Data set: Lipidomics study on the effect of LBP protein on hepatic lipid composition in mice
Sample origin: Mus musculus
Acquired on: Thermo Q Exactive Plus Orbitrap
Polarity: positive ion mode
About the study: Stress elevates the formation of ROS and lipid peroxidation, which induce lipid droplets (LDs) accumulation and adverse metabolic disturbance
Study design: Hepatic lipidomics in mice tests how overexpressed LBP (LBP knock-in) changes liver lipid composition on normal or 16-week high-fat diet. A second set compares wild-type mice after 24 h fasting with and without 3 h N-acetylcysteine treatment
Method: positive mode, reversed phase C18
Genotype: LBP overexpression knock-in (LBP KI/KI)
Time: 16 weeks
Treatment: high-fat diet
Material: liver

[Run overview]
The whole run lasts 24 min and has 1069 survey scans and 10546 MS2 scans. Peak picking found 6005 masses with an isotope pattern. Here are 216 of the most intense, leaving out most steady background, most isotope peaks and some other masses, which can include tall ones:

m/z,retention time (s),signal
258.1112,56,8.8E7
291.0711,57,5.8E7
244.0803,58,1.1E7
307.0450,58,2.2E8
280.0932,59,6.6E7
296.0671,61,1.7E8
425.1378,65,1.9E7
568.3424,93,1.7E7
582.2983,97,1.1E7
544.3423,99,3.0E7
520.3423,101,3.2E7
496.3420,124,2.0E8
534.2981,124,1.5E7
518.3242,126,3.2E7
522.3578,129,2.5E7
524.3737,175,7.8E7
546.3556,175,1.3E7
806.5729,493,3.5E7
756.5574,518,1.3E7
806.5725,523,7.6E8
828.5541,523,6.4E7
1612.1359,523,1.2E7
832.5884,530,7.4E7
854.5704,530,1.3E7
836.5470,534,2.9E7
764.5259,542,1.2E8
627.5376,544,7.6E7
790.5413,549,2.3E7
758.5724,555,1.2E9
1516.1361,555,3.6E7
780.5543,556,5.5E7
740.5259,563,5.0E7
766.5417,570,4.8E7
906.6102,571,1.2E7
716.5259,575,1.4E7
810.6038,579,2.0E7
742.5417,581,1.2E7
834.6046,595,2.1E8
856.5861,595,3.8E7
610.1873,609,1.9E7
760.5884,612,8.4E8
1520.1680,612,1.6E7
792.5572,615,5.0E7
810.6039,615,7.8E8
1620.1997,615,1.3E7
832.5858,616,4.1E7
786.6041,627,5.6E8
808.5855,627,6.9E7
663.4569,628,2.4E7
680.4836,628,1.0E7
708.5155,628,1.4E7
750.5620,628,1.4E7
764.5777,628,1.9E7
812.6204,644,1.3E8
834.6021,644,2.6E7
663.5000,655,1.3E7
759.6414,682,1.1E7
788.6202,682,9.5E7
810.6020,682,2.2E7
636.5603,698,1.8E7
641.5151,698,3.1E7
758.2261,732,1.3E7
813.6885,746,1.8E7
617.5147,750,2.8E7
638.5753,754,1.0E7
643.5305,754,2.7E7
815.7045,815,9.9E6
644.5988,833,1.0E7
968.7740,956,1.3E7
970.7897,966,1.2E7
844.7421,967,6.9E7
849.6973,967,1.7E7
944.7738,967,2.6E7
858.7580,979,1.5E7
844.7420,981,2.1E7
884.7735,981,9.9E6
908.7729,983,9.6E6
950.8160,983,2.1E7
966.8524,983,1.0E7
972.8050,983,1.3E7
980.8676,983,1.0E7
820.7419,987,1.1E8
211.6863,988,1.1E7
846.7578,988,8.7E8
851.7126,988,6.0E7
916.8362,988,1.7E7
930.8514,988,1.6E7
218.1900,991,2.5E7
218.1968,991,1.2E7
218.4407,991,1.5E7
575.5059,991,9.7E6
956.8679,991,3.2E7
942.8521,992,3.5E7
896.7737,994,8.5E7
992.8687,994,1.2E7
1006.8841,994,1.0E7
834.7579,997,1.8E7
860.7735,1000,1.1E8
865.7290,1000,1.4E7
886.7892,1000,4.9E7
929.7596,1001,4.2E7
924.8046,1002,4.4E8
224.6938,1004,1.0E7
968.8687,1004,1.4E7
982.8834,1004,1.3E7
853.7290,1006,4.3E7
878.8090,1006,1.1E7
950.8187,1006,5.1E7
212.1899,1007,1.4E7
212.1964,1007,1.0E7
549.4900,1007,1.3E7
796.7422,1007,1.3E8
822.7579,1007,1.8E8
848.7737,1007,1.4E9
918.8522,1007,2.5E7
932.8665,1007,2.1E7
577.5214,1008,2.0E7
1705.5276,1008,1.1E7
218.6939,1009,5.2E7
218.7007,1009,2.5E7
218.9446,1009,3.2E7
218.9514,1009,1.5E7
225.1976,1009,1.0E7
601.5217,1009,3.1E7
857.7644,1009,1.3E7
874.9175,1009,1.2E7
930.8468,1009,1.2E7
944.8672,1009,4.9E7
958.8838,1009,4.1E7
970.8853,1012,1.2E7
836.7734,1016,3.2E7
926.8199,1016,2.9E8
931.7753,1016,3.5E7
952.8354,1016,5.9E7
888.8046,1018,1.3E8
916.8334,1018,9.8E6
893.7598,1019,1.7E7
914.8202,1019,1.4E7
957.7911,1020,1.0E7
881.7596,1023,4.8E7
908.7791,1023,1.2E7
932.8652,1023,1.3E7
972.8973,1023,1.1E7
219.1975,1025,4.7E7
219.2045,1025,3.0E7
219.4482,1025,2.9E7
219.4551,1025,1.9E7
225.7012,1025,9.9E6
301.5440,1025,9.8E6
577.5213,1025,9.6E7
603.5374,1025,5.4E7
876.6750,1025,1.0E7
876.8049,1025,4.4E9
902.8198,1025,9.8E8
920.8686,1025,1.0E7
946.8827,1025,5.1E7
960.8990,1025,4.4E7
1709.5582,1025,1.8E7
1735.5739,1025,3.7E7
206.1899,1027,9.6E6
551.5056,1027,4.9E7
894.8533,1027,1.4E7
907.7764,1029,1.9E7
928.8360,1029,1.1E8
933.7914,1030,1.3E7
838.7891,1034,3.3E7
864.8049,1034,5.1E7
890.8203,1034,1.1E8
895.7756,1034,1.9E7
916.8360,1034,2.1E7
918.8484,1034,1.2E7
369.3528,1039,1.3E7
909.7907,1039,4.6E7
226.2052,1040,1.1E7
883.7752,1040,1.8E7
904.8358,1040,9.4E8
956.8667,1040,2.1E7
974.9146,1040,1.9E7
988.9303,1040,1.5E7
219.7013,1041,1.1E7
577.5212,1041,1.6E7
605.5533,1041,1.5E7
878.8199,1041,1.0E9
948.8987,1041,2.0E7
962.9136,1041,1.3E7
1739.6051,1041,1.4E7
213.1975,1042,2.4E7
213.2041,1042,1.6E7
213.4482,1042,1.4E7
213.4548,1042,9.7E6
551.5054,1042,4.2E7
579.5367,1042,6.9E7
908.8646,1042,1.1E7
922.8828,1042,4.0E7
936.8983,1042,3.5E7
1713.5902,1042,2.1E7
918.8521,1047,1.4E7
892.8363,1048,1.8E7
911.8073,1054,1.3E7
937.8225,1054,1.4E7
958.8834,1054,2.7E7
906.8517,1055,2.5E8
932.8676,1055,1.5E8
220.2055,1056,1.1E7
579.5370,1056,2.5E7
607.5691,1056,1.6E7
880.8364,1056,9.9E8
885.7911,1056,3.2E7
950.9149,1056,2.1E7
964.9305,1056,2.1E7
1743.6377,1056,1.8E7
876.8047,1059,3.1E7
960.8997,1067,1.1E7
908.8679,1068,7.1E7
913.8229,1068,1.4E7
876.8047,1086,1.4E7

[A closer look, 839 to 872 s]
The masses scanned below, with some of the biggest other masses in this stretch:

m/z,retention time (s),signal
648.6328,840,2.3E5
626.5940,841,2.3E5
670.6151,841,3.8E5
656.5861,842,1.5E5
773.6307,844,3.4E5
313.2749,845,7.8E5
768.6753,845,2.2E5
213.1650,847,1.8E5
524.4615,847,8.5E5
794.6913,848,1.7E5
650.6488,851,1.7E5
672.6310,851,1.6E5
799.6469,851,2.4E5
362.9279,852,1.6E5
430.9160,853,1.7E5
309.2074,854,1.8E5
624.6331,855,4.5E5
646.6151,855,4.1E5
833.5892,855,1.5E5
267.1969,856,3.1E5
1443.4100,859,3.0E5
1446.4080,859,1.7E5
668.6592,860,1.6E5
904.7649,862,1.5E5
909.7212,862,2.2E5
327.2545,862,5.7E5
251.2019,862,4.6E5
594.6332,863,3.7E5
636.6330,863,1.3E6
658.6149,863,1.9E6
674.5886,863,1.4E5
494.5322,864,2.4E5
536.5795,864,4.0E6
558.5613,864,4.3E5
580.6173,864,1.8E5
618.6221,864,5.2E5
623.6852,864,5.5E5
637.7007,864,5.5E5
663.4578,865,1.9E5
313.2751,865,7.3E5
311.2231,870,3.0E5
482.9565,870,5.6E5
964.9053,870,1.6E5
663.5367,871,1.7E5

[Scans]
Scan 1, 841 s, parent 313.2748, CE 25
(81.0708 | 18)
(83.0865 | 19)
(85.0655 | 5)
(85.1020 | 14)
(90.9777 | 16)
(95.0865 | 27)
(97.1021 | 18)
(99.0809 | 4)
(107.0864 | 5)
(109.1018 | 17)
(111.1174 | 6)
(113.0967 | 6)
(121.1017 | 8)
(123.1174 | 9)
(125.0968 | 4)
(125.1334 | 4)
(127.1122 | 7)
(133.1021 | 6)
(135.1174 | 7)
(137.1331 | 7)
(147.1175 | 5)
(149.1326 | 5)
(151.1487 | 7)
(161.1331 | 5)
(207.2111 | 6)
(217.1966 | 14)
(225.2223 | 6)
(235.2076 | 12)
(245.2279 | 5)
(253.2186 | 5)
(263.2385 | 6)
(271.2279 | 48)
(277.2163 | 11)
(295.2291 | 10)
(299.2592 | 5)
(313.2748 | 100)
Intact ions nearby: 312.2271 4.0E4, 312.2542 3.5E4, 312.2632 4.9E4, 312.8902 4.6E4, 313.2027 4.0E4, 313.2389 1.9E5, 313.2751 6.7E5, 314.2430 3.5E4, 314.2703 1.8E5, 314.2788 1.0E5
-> Ion formula C19H37O3+; adduct and structure open. Possibly formed in the source.
Annotated peaks: m/z 81.0708 C6H9+ | m/z 83.0865 C6H11+ | m/z 85.0655 C5H9O+ | m/z 85.1020 C6H13+ | m/z 95.0865 C7H11+ | m/z 97.1021 C7H13+ | m/z 99.0809 C6H11O+ | m/z 107.0864 C8H11+ | m/z 109.1018 C8H13+ | m/z 111.1174 C8H15+ | m/z 113.0967 C7H13O+ | m/z 121.1017 C9H13+ | m/z 123.1174 C9H15+ | m/z 125.0968 C8H13O+ | m/z 125.1334 C9H17+ | m/z 127.1122 C8H15O+ | m/z 133.1021 C10H13+ | m/z 135.1174 C10H15+ | m/z 137.1331 C10H17+ | m/z 147.1175 C11H15+ | m/z 151.1487 C11H19+ | m/z 161.1331 C12H17+ | m/z 217.1966 C16H25+ | m/z 225.2223 C15H29O+ loss of C4H8O2 | m/z 235.2076 C16H27O+ | m/z 245.2279 C18H29+ | m/z 253.2186 C16H29O2+ loss of C3H8O | m/z 263.2385 C18H31O+ | m/z 271.2279 C16H31O3+ loss of C3H6 | m/z 313.2748 C19H37O3+ (precursor)

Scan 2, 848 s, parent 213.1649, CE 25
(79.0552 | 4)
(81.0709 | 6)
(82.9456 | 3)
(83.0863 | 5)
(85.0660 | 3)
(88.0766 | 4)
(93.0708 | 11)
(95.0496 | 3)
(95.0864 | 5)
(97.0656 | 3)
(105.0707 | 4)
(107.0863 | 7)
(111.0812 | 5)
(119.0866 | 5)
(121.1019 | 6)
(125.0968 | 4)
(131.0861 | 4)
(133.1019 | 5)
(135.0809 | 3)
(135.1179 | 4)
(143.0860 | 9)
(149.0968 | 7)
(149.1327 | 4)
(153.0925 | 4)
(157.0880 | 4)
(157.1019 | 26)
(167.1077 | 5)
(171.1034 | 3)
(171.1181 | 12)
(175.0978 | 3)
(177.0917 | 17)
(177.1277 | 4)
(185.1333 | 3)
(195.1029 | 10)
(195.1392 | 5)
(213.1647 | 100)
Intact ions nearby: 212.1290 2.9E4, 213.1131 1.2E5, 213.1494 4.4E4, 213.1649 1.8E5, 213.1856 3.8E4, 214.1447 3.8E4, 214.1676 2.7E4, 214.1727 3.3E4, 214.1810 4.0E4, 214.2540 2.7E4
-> Ion formula C16H21+; adduct and structure open.
Annotated peaks: m/z 79.0552 C6H7+ | m/z 81.0709 C6H9+ | m/z 83.0863 C6H11+ | m/z 93.0708 C7H9+ | m/z 95.0864 C7H11+ | m/z 105.0707 C8H9+ | m/z 107.0863 C8H11+ | m/z 119.0866 C9H11+ loss of C7H10 | m/z 121.1019 C9H13+ loss of C7H8 | m/z 131.0861 C10H11+ loss of C6H10 | m/z 133.1019 C10H13+ loss of C6H8 | m/z 135.1179 C10H15+ loss of C6H6 | m/z 143.0860 C11H11+ loss of C5H10 | m/z 157.1019 C12H13+ loss of C4H8 | m/z 171.1181 C13H15+ loss of C3H6 | m/z 185.1333 C14H17+ loss of C2H4 | m/z 213.1647 C16H21+ (precursor)

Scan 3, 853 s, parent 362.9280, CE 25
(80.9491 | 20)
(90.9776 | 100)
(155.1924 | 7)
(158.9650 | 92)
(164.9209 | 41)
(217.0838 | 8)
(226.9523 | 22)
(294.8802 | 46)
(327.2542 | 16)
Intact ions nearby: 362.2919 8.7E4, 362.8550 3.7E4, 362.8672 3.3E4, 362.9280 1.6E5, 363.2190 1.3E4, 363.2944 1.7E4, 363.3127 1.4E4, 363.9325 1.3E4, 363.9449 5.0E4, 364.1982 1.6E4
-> Reads as salt cluster ion.

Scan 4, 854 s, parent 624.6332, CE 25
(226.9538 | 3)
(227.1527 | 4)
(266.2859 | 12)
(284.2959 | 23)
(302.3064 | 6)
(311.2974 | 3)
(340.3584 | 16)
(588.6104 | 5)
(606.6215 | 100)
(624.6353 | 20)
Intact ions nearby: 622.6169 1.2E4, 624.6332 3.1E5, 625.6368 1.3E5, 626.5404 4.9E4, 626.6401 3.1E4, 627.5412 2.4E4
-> C40H81NO3, seen as [M+H]+: Cer 40:0;O2. Only the total of carbons and double bonds is known.
Annotated peaks: m/z 266.2859 C18H36N+ | m/z 588.6104 C40H78NO+ loss of 2 H2O | m/z 606.6215 C40H80NO2+ loss of H2O | m/z 624.6353 C40H82NO3+ (precursor)

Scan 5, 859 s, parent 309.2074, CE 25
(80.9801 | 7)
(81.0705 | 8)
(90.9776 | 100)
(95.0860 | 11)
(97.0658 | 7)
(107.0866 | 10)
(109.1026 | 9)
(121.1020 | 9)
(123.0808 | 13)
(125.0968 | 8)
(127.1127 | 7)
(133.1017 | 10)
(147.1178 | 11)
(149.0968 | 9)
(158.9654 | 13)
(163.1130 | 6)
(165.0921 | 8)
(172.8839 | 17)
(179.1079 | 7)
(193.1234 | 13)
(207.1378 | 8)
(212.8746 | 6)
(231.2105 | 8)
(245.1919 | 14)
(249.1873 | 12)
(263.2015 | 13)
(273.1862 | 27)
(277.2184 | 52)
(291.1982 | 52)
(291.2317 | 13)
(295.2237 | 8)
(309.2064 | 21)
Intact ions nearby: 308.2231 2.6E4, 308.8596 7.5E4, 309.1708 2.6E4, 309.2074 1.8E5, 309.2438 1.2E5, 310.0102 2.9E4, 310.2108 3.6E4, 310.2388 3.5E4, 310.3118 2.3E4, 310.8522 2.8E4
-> Ion formula C18H29O4+; adduct and structure open. The spectrum may be mixed.

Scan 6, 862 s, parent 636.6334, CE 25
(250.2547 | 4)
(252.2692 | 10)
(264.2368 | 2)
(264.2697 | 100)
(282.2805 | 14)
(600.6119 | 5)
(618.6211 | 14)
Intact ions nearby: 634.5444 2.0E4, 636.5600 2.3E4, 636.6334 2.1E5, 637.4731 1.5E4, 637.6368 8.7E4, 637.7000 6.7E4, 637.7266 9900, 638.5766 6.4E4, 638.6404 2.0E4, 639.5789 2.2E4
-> Fragments are those of a ceramide. Mass fits Cer 18:1;O2/23:0, C41H81NO3, as [M+H]+.
Annotated peaks: m/z 282.2805 C18H36NO+ | m/z 600.6119 C41H78NO+ loss of 2 H2O | m/z 618.6211 C41H80NO2+ loss of H2O

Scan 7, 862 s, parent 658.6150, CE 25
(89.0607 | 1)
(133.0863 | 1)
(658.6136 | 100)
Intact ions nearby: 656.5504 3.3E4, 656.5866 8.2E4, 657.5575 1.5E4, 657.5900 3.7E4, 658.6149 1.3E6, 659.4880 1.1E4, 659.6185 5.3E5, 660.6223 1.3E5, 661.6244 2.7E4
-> Comes out with scan 6, and together they fit one molecule, C41H81NO3, as [M+H]+ there and [M+Na]+ here. A weak lead: Cer 41:1;O2, C41H81NO3, [M+Na]+.

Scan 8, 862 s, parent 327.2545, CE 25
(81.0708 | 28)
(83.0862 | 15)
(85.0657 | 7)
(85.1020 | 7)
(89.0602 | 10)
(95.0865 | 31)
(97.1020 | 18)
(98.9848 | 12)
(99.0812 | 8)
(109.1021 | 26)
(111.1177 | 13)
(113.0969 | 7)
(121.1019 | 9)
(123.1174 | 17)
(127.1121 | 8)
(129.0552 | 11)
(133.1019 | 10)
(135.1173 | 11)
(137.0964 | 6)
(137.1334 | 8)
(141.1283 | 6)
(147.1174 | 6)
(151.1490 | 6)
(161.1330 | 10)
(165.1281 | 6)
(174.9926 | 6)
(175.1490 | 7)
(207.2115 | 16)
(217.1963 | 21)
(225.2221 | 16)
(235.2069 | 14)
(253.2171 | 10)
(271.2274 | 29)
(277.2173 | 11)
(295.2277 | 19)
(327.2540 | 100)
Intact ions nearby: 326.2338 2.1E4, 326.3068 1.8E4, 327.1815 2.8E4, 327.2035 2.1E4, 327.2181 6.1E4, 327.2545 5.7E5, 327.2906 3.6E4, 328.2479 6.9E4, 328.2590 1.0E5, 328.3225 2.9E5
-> Ion formula C19H35O4+; adduct and structure open.
Annotated peaks: m/z 81.0708 C6H9+ | m/z 83.0862 C6H11+ | m/z 85.0657 C5H9O+ | m/z 85.1020 C6H13+ | m/z 95.0865 C7H11+ | m/z 97.1020 C7H13+ | m/z 99.0812 C6H11O+ | m/z 109.1021 C8H13+ | m/z 111.1177 C8H15+ | m/z 113.0969 C7H13O+ | m/z 121.1019 C9H13+ | m/z 123.1174 C9H15+ | m/z 127.1121 C8H15O+ | m/z 129.0552 C6H9O3+ | m/z 133.1019 C10H13+ | m/z 135.1173 C10H15+ | m/z 137.0964 C9H13O+ | m/z 137.1334 C10H17+ | m/z 141.1283 C9H17O+ | m/z 147.1174 C11H15+ | m/z 151.1490 C11H19+ | m/z 161.1330 C12H17+ | m/z 165.1281 C11H17O+ | m/z 175.1490 C13H19+ | m/z 217.1963 C16H25+ | m/z 235.2069 C16H27O+ loss of C3H8O3 | m/z 327.2540 C19H35O4+ (precursor)

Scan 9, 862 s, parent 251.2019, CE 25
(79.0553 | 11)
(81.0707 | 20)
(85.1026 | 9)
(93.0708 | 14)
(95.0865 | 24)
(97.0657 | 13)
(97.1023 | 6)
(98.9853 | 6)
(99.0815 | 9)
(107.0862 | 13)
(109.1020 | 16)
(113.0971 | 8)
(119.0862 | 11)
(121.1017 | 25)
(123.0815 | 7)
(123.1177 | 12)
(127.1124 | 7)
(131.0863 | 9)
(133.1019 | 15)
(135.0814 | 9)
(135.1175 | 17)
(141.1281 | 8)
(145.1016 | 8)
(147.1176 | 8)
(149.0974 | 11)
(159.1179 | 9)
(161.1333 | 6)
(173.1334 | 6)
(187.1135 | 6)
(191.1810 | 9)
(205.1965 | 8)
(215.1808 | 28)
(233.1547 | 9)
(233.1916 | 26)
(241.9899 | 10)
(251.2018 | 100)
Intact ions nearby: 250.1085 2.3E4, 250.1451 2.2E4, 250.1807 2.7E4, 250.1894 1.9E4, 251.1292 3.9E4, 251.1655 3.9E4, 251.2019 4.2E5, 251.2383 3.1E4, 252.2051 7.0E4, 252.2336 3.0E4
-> Ion formula C16H27O2+; adduct and structure open.
Annotated peaks: m/z 79.0553 C6H7+ | m/z 81.0707 C6H9+ | m/z 85.1026 C6H13+ | m/z 93.0708 C7H9+ | m/z 95.0865 C7H11+ | m/z 97.0657 C6H9O+ | m/z 97.1023 C7H13+ | m/z 99.0815 C6H11O+ | m/z 107.0862 C8H11+ | m/z 109.1020 C8H13+ | m/z 113.0971 C7H13O+ | m/z 119.0862 C9H11+ | m/z 121.1017 C9H13+ | m/z 123.0815 C8H11O+ | m/z 123.1177 C9H15+ | m/z 127.1124 C8H15O+ | m/z 131.0863 C10H11+ | m/z 133.1019 C10H13+ | m/z 135.0814 C9H11O+ | m/z 135.1175 C10H15+ | m/z 141.1281 C9H17O+ | m/z 147.1176 C11H15+ | m/z 149.0974 C10H13O+ | m/z 161.1333 C12H17+ loss of C4H10O2 | m/z 173.1334 C13H17+ | m/z 191.1810 C14H23+ loss of C2H4O2 | m/z 205.1965 C15H25+ loss of CH2O2 | m/z 215.1808 C16H23+ loss of 2 H2O | m/z 233.1916 C16H25O+ loss of H2O | m/z 251.2018 C16H27O2+ (precursor)

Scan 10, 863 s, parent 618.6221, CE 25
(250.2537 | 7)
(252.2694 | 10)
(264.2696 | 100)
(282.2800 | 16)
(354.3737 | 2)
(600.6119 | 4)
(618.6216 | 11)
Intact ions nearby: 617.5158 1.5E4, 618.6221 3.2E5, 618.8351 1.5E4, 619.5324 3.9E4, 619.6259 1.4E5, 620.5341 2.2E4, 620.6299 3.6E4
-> Appears at about the same time as scan 6, and the two masses fit one molecule, C41H81NO3, as [M+H]+ there and [M+H-H2O]+ here. The fragments point to ceramide: Cer 18:1;O2/23:0, C41H81NO3, [M+H-H2O]+.

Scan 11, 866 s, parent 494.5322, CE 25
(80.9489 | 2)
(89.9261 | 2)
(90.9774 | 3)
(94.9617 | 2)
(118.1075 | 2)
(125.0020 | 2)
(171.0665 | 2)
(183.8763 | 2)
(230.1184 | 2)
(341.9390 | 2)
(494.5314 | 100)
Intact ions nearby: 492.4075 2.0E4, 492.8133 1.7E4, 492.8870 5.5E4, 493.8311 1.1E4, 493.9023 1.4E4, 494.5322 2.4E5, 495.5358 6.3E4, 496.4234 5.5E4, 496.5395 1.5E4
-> Reads as inorganic or metal-containing ion.

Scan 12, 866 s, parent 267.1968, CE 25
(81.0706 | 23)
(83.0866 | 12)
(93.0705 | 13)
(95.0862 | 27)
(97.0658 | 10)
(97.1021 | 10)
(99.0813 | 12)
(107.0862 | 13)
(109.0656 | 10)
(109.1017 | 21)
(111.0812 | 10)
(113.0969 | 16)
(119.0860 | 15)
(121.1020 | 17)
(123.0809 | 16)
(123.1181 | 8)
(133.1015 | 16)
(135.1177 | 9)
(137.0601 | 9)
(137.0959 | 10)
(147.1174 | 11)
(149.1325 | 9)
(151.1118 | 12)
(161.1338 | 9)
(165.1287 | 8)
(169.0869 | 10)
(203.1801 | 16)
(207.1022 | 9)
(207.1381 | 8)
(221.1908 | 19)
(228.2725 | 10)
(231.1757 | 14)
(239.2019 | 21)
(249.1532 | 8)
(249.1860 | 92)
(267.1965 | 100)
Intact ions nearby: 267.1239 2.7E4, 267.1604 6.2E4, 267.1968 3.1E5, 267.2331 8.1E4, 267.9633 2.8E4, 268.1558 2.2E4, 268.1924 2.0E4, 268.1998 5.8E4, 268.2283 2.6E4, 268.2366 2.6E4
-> Ion formula C16H27O3+; adduct and structure open.
Annotated peaks: m/z 81.0706 C6H9+ | m/z 83.0866 C6H11+ | m/z 93.0705 C7H9+ | m/z 95.0862 C7H11+ | m/z 97.0658 C6H9O+ | m/z 97.1021 C7H13+ | m/z 99.0813 C6H11O+ | m/z 107.0862 C8H11+ | m/z 109.0656 C7H9O+ | m/z 109.1017 C8H13+ | m/z 111.0812 C7H11O+ | m/z 113.0969 C7H13O+ | m/z 119.0860 C9H11+ | m/z 121.1020 C9H13+ | m/z 123.0809 C8H11O+ | m/z 123.1181 C9H15+ | m/z 133.1015 C10H13+ | m/z 135.1177 C10H15+ | m/z 137.0601 C8H9O2+ | m/z 147.1174 C11H15+ | m/z 161.1338 C12H17+ | m/z 165.1287 C11H17O+ | m/z 169.0869 C9H13O3+ loss of C7H14 | m/z 231.1757 C16H23O+ loss of 2 H2O | m/z 239.2019 C15H27O2+ loss of CO | m/z 249.1860 C16H25O2+ loss of H2O | m/z 267.1965 C16H27O3+ (precursor)

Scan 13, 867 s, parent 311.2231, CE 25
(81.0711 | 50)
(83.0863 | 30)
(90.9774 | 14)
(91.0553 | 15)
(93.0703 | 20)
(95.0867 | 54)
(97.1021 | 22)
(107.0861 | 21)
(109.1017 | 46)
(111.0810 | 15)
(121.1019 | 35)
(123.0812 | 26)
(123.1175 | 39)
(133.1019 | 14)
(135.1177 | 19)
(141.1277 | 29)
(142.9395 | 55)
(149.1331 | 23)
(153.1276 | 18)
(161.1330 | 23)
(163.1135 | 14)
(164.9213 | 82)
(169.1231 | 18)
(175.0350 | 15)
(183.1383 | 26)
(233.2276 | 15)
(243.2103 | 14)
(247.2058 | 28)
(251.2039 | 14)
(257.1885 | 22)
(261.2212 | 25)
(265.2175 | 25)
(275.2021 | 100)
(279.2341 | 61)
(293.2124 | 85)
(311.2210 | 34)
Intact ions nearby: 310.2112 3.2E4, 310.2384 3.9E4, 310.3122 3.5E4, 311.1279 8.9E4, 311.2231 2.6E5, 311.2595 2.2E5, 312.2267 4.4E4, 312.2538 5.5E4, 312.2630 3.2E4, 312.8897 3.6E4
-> Ion formula C18H31O4+; adduct and structure open.
Annotated peaks: m/z 81.0711 C6H9+ | m/z 83.0863 C6H11+ | m/z 91.0553 C7H7+ | m/z 93.0703 C7H9+ | m/z 95.0867 C7H11+ | m/z 97.1021 C7H13+ | m/z 107.0861 C8H11+ | m/z 109.1017 C8H13+ | m/z 111.0810 C7H11O+ | m/z 121.1019 C9H13+ | m/z 123.0812 C8H11O+ | m/z 123.1175 C9H15+ | m/z 133.1019 C10H13+ | m/z 135.1177 C10H15+ | m/z 141.1277 C9H17O+ | m/z 149.1331 C11H17+ | m/z 161.1330 C12H17+ | m/z 163.1135 C11H15O+ | m/z 169.1231 C10H17O2+ | m/z 233.2276 C17H29+ loss of CH2O4 | m/z 265.2175 C17H29O2+ loss of CH2O2 | m/z 275.2021 C18H27O2+ loss of 2 H2O | m/z 293.2124 C18H29O3+ loss of H2O | m/z 311.2210 C18H31O4+ (precursor)

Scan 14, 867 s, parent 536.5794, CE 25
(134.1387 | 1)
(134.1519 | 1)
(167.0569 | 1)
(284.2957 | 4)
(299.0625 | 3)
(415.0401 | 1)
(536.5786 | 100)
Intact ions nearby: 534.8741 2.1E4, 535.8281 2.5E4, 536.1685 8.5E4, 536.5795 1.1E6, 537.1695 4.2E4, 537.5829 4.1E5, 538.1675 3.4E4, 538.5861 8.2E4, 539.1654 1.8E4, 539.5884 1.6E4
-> Reads as siloxane background ion.

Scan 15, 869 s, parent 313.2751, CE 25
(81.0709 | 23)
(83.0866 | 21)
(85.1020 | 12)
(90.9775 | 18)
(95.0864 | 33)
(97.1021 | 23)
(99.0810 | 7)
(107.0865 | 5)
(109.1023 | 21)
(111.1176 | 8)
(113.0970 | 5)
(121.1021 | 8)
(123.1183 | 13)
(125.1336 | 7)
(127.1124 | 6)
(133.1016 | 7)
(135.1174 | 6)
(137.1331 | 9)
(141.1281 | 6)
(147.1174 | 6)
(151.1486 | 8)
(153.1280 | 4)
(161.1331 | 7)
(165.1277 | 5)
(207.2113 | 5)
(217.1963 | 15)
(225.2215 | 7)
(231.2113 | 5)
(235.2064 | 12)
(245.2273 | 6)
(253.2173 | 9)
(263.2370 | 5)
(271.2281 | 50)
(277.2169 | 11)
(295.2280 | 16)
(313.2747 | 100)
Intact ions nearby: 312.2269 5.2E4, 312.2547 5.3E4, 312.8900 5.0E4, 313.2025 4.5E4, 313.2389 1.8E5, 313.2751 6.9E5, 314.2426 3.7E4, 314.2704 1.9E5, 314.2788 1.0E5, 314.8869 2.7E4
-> Ion formula C19H37O3+; adduct and structure open. Possibly formed in the source.
Annotated peaks: m/z 81.0709 C6H9+ | m/z 83.0866 C6H11+ | m/z 85.1020 C6H13+ | m/z 95.0864 C7H11+ | m/z 97.1021 C7H13+ | m/z 99.0810 C6H11O+ | m/z 107.0865 C8H11+ | m/z 109.1023 C8H13+ | m/z 111.1176 C8H15+ | m/z 113.0970 C7H13O+ | m/z 121.1021 C9H13+ | m/z 123.1183 C9H15+ | m/z 125.1336 C9H17+ | m/z 127.1124 C8H15O+ | m/z 133.1016 C10H13+ | m/z 135.1174 C10H15+ | m/z 137.1331 C10H17+ | m/z 141.1281 C9H17O+ | m/z 147.1174 C11H15+ | m/z 151.1486 C11H19+ | m/z 153.1280 C10H17O+ | m/z 161.1331 C12H17+ | m/z 217.1963 C16H25+ | m/z 271.2281 C16H31O3+ loss of C3H6 | m/z 313.2747 C19H37O3+ (precursor)

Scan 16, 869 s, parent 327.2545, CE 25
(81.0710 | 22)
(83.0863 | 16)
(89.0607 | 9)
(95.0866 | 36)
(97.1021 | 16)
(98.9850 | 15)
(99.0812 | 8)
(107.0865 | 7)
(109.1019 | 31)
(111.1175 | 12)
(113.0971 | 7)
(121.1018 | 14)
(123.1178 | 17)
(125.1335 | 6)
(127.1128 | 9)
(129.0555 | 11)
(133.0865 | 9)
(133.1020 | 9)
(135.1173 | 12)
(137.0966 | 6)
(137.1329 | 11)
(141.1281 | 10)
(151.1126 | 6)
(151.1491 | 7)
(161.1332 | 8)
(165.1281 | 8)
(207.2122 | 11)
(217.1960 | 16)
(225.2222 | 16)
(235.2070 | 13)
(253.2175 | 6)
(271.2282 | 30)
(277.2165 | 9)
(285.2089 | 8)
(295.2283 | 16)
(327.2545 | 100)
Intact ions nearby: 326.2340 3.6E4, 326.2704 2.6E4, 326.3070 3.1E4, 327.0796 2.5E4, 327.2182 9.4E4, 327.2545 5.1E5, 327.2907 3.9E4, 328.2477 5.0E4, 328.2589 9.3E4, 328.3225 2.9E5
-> Ion formula C19H35O4+; adduct and structure open.
Annotated peaks: m/z 81.0710 C6H9+ | m/z 83.0863 C6H11+ | m/z 95.0866 C7H11+ | m/z 97.1021 C7H13+ | m/z 99.0812 C6H11O+ | m/z 107.0865 C8H11+ | m/z 109.1019 C8H13+ | m/z 111.1175 C8H15+ | m/z 113.0971 C7H13O+ | m/z 121.1018 C9H13+ | m/z 123.1178 C9H15+ | m/z 125.1335 C9H17+ | m/z 127.1128 C8H15O+ | m/z 129.0555 C6H9O3+ | m/z 133.1020 C10H13+ | m/z 135.1173 C10H15+ | m/z 137.0966 C9H13O+ | m/z 137.1329 C10H17+ | m/z 141.1281 C9H17O+ | m/z 151.1126 C10H15O+ | m/z 151.1491 C11H19+ | m/z 161.1332 C12H17+ | m/z 165.1281 C11H17O+ | m/z 207.2122 C15H27+ | m/z 217.1960 C16H25+ | m/z 235.2070 C16H27O+ loss of C3H8O3 | m/z 253.2175 C16H29O2+ loss of C3H6O2 | m/z 271.2282 C16H31O3+ loss of C3H4O | m/z 285.2089 C16H29O4+ loss of C3H6 | m/z 295.2283 C18H31O3+ loss of CH4O | m/z 327.2545 C19H35O4+ (precursor)

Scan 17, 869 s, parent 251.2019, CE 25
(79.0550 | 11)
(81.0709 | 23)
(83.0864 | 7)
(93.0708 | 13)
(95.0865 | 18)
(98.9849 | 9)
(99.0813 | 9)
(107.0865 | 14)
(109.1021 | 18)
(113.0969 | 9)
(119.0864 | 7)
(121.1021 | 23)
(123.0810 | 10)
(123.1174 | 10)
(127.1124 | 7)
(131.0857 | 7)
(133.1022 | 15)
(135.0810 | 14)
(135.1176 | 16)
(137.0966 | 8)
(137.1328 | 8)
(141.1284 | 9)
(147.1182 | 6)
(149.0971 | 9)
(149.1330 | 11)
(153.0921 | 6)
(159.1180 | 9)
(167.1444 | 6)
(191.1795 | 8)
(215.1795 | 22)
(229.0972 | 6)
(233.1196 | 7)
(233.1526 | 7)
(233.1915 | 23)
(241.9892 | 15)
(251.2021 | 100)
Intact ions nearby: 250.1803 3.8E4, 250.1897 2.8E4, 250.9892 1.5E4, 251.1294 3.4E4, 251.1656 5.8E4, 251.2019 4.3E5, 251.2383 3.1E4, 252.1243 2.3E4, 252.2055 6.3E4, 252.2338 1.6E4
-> Ion formula C16H27O2+; adduct and structure open.
Annotated peaks: m/z 79.0550 C6H7+ | m/z 81.0709 C6H9+ | m/z 83.0864 C6H11+ | m/z 93.0708 C7H9+ | m/z 95.0865 C7H11+ | m/z 99.0813 C6H11O+ | m/z 107.0865 C8H11+ | m/z 109.1021 C8H13+ | m/z 113.0969 C7H13O+ | m/z 119.0864 C9H11+ | m/z 121.1021 C9H13+ | m/z 123.0810 C8H11O+ | m/z 123.1174 C9H15+ | m/z 127.1124 C8H15O+ | m/z 131.0857 C10H11+ | m/z 133.1022 C10H13+ | m/z 135.0810 C9H11O+ | m/z 135.1176 C10H15+ | m/z 137.0966 C9H13O+ | m/z 137.1328 C10H17+ | m/z 141.1284 C9H17O+ | m/z 147.1182 C11H15+ | m/z 149.0971 C10H13O+ | m/z 149.1330 C11H17+ | m/z 153.0921 C9H13O2+ loss of C7H14 | m/z 167.1444 C11H19O+ loss of C5H8O | m/z 233.1915 C16H25O+ loss of H2O | m/z 251.2021 C16H27O2+ (precursor)

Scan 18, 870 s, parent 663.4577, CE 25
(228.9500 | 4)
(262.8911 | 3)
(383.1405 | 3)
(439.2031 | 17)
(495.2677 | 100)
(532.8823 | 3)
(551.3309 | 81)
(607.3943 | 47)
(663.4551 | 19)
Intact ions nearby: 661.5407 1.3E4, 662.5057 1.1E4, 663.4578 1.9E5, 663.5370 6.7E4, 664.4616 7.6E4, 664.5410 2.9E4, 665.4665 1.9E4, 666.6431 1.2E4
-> C42H63O4P, seen as [M+H]+. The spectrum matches Tris(2,4-di-tert-butylphenyl)phosphate, CC(C)(C)c1ccc(OP(=O)(Oc2ccc(C(C)(C)C)cc2C(C)(C)C)Oc2ccc(C(C)(C)C)cc2C(C)(C)C)c(C(C)(C)C)c1 (MSI level 2). No standard was run, so an isomer is possible.
Annotated peaks: m/z 551.3309 C34H48O4P+ | m/z 607.3943 C38H56O4P+ loss of C4H8 | m/z 663.4551 C42H64O4P+ (precursor)

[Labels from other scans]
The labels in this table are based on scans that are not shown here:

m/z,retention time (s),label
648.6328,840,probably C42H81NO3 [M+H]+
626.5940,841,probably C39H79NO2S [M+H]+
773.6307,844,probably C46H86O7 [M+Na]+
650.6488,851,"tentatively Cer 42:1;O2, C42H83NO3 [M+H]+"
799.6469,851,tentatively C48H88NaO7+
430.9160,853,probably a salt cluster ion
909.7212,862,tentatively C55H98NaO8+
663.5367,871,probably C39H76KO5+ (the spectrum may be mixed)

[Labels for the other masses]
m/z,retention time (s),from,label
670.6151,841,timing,probably [M+Na]+ of the molecule that gives 648.6328 (C42H81NO3)
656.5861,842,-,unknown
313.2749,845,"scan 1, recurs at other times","C19H37O3+ (perhaps background, or a peak's tail)"
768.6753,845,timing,probably [M+NH4]+ of the molecule that gives 773.6307 (C46H86O7)
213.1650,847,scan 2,C16H21+
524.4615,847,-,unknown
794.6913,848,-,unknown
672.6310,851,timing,probably [M+Na]+ of the molecule that gives 650.6488 (tentatively Cer 42:1;O2)
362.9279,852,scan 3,probably a salt cluster ion
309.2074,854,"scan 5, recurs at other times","probably C18H29O4+ (the spectrum may be mixed) (perhaps background, or a peak's tail)"
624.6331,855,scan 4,"putatively Cer 40:0;O2, C40H81NO3 [M+H]+"
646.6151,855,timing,probably [M+Na]+ of the molecule that gives 624.6331 (putatively Cer 40:0;O2)
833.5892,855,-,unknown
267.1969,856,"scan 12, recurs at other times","C16H27O3+ (perhaps background, or a peak's tail)"
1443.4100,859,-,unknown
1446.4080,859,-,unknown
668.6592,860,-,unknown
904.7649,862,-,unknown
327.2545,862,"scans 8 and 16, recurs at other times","C19H35O4+ (perhaps background, or a peak's tail)"
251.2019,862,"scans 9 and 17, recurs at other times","C16H27O2+ (perhaps background, or a peak's tail)"
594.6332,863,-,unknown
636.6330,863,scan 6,"Cer 18:1;O2/23:0, C41H81NO3 [M+H]+"
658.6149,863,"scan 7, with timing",probably [M+Na]+ of the molecule that gives 636.6330 (Cer 18:1;O2/23:0)
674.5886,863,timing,probably [M+K]+ of the molecule that gives 636.6330 (Cer 18:1;O2/23:0)
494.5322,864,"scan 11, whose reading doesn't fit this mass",unknown
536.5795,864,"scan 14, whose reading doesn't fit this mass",unknown
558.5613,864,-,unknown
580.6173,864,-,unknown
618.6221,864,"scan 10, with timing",probably [M+H-H2O]+ of the molecule that gives 636.6330 (Cer 18:1;O2/23:0)
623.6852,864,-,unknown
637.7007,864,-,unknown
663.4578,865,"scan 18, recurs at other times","putatively Tris(2,4-di-tert-butylphenyl)phosphate, C42H63O4P [M+H]+, usually a lab contaminant (perhaps background, or a peak's tail)"
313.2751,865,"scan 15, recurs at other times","C19H37O3+ (perhaps background, or a peak's tail)"
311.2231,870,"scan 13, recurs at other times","C18H31O4+ (perhaps background, or a peak's tail)"
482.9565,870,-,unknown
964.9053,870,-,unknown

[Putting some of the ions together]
- At 840 s, 2 masses probably come from one molecule, C42H81NO3: 648.6328 [M+H]+ and 670.6151 [M+Na]+.
- At 844 s, 2 masses probably come from one molecule, C46H86O7: 773.6307 [M+Na]+ and 768.6753 [M+NH4]+.
- At 851 s, 2 masses probably come from one molecule, tentatively Cer 42:1;O2 (C42H83NO3): 650.6488 [M+H]+ and 672.6310 [M+Na]+.
- At 855 s, 2 masses probably come from one molecule, putatively Cer 40:0;O2 (C40H81NO3): 624.6331 [M+H]+ and 646.6151 [M+Na]+.
- At 863 s, 4 masses probably come from one molecule, Cer 18:1;O2/23:0 (C41H81NO3): 636.6330 [M+H]+, 658.6149 [M+Na]+, 674.5886 [M+K]+ and 618.6221 [M+H-H2O]+.